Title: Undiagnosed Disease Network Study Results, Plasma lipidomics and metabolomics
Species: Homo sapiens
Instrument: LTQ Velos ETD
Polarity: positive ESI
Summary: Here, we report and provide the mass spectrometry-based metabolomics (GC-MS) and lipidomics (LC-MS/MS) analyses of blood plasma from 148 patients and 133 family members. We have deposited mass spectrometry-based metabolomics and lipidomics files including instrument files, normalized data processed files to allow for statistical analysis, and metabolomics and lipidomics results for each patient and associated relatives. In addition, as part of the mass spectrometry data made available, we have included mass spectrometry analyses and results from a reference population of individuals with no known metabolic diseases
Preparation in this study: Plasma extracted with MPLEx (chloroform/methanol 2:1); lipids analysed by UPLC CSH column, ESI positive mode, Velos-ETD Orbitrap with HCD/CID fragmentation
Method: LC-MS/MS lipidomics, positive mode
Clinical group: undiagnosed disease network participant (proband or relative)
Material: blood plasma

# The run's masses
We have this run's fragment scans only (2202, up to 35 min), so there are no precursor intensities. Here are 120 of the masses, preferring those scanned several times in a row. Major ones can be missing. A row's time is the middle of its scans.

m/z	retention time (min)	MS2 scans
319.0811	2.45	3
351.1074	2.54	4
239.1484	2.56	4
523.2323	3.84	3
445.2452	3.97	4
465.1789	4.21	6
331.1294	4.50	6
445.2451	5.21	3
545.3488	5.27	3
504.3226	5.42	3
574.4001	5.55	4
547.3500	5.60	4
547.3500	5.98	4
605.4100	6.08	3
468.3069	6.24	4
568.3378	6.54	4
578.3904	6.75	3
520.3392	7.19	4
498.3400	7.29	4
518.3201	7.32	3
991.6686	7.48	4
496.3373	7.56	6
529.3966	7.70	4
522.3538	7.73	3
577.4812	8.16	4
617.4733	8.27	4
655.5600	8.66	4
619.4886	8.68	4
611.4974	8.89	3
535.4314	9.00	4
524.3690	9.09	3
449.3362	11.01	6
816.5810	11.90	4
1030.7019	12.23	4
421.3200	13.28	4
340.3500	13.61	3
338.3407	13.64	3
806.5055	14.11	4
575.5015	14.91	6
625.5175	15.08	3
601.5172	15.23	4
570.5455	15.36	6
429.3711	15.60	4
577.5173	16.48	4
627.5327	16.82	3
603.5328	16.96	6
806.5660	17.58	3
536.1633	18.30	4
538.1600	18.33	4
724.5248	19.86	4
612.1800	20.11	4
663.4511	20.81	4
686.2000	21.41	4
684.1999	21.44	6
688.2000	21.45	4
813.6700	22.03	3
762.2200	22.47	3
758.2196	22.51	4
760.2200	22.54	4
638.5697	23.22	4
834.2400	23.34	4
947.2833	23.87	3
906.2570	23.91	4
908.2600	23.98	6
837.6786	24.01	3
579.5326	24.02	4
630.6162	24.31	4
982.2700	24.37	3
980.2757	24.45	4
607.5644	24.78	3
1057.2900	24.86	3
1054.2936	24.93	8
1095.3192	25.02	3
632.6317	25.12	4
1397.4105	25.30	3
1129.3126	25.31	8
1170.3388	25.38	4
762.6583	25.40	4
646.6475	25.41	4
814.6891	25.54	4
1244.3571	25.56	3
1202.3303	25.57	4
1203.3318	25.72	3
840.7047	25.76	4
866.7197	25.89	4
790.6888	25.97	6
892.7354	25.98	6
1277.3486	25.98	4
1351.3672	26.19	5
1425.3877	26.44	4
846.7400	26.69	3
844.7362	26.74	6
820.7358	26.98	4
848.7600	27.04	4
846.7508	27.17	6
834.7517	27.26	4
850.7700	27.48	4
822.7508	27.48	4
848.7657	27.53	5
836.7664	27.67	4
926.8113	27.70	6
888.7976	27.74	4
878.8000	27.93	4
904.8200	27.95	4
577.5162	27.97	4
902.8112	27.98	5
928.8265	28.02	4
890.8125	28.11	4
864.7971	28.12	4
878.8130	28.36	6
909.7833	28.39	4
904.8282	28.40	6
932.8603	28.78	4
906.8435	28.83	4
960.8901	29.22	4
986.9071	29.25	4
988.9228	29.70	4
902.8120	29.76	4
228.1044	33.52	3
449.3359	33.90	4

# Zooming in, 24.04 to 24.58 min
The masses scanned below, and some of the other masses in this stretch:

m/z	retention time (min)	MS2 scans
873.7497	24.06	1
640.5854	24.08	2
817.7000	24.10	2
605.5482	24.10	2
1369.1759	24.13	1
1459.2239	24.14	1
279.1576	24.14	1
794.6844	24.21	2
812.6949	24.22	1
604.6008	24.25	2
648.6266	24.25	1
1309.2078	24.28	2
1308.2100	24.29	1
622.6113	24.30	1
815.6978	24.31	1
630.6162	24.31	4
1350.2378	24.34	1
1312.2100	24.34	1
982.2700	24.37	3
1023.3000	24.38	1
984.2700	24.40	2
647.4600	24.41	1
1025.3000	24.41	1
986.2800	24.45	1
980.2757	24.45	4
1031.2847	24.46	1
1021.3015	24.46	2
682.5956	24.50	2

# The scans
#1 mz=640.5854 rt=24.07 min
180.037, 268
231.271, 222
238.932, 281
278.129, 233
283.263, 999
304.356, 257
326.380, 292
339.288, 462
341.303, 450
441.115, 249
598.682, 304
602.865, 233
Ion C39H78NO5+, likely [M+NH4]+ of C39H74O5; structure open.

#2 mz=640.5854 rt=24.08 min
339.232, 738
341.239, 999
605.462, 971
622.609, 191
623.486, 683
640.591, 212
Ion formula probably C39H78NO5+. Much of the strong signal is not assigned to this ion.

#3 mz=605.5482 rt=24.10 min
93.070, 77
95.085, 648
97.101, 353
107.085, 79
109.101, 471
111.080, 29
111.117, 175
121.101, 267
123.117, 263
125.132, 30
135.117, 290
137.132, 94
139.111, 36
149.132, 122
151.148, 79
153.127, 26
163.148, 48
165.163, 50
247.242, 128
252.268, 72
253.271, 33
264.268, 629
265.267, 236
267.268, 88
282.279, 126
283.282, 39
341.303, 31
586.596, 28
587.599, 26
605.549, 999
Ion C39H73O4+, likely [M+H-H2O]+ of C39H74O5; structure open. Confidence 0.85. Likely class: Glycerolipids. This scan alone may not settle the call.
Annotated peaks: 605.549: precursor | 341.303: C21H41O3+ | 267.268: C18H35O+ | 247.242: C18H31+ | 165.163: C12H21+ | 163.148: C12H19+ | 153.127: C10H17O+ | 151.148: C11H19+ | 149.132: C11H17+ | 139.111: C9H15O+ | 137.132: C10H17+ | 135.117: C10H15+ | 125.132: C9H17+ | 123.117: C9H15+ | 121.101: C9H13+ | 111.117: C8H15+ | 111.080: C7H11O+ | 109.101: C8H13+ | 107.085: C8H11+ | 97.101: C7H13+ | 95.085: C7H11+ | 93.070: C7H9+

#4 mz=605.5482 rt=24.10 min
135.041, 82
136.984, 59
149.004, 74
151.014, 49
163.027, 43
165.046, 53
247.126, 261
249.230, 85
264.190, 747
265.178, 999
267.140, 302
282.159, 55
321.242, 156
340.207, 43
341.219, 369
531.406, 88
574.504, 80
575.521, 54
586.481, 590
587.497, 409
Composition C39H73O4+; not identified further. This scan alone may not settle the call.

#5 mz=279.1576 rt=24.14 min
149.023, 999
Ion C16H23O4+, likely [M+H]+ of C16H22O4; structure open. Confidence 0.78.
Annotated peaks: 149.023: C8H5O3+
Possible structures for C16H22O4 [M+H]+ (probability): Dibutyl phthalate, CCCCOC(=O)c1ccccc1C(=O)OCCCC: 0.27 | Octyl hydrogen phthalate, CCCCCCCCOC(=O)c1ccccc1C(=O)O: 0.07 | Diisobutyl phthalate, CC(C)COC(=O)c1ccccc1C(=O)OCC(C)C: 0.07 | not listed: 0.59

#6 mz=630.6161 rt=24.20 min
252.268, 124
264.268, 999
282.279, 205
Tentatively the lipid Cer 42:2;O2 (C42H81NO3, [M+H-H2O]+). Confidence 0.67.
Annotated peaks: 282.279: C18H36NO+ | 264.268: C18H34N+ | 252.268: C17H34N+

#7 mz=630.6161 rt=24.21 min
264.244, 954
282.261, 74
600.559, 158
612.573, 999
Composition C42H80NO2+; not identified further. This scan alone may not settle the call. Much of the strong signal is not assigned to this ion.

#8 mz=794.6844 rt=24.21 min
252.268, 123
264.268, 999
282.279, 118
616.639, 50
Ion C48H92NO7+, likely [M+H-H2O]+ of C48H93NO8; structure open. Confidence 0.99.
Annotated peaks: 616.639: C42H82NO+ | 282.279: C18H36NO+ | 264.268: C18H34N+ | 252.268: C17H34N+

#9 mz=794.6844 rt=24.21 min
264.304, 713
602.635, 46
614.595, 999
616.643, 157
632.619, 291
Composition C48H92NO7+; not identified further. This scan alone may not settle the call.

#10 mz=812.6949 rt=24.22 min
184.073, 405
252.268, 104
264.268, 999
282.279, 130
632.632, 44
hexosylceramide; HexCer 18:1;O2/24:0; C48H93NO8; [M+H]+.
Annotated peaks: 632.632: C42H82NO2+ | 282.279: C18H36NO+ | 264.268: C18H34N+ | 252.268: C17H34N+

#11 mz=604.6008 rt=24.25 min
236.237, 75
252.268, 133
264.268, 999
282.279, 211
Level 3: Cer 18:1;O2/22:0 | C40H79NO3 | [M+H-H2O]+.
Annotated peaks: 282.279: C18H36NO+ | 264.268: C18H34N+ | 252.268: C17H34N+ | 236.237: C16H30N+

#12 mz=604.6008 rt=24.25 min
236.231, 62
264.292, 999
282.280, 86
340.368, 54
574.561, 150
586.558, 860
Ion formula probably C40H78NO2+. This scan alone may not settle the call. Much of the strong signal is not assigned to this ion.

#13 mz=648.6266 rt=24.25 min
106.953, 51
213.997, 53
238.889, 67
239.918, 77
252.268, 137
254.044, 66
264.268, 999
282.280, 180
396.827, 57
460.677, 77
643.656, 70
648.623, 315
Lipid: Cer 18:1;O2/24:1 (C42H81NO3, [M+H]+).
Annotated peaks: 648.623: precursor | 264.268: C18H34N+ | 252.268: C17H34N+

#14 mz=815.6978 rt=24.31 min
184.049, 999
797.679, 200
Ion formula probably C47H96N2O6P+. Confidence 0.72.

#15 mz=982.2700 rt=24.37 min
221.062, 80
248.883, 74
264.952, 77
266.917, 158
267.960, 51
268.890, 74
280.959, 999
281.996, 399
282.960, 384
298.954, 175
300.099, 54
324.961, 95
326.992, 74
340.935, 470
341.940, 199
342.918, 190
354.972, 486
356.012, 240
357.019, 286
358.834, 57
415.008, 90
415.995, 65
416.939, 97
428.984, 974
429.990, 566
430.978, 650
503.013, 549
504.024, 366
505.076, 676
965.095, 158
Likely siloxane background ion. This scan alone may not settle the call. Confidence 0.93.

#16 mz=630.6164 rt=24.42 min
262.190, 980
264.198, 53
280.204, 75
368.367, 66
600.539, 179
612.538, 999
Ion formula probably C42H80NO2+. This scan alone may not settle the call. Much of the strong signal is not assigned to this ion.

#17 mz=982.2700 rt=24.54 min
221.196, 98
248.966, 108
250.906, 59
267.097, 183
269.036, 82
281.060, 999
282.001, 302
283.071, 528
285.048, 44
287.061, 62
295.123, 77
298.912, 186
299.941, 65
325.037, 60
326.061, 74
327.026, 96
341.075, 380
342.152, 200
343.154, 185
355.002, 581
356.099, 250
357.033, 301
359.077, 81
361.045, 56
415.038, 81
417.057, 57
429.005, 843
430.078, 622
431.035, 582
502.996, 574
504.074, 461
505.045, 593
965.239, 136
Likely siloxane background ion. This scan alone may not settle the call. Confidence 0.93.

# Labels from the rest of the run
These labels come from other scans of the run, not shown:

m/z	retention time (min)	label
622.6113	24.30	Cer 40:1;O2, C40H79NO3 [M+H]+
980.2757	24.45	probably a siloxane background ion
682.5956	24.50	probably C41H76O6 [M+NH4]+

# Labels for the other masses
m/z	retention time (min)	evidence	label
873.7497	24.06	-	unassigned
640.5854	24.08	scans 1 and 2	probably C39H74O5 [M+NH4]+
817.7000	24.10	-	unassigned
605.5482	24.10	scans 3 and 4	probably C39H74O5 [M+H-H2O]+
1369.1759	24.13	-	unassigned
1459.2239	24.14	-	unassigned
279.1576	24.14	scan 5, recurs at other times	probably C16H22O4 [M+H]+ (perhaps background, or a peak's tail)
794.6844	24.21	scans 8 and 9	probably C48H93NO8 [M+H-H2O]+
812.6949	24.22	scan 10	HexCer 18:1;O2/24:0, C48H93NO8 [M+H]+
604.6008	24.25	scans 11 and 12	Cer 18:1;O2/22:0, C40H79NO3 [M+H-H2O]+
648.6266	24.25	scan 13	Cer 18:1;O2/24:1, C42H81NO3 [M+H]+
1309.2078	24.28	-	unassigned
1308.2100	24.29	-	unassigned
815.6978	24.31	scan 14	tentatively C47H96N2O6P+
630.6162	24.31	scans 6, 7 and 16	tentatively Cer 42:2;O2, C42H81NO3 [M+H-H2O]+
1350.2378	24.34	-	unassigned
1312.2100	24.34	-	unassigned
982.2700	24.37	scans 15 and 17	probably a siloxane background ion
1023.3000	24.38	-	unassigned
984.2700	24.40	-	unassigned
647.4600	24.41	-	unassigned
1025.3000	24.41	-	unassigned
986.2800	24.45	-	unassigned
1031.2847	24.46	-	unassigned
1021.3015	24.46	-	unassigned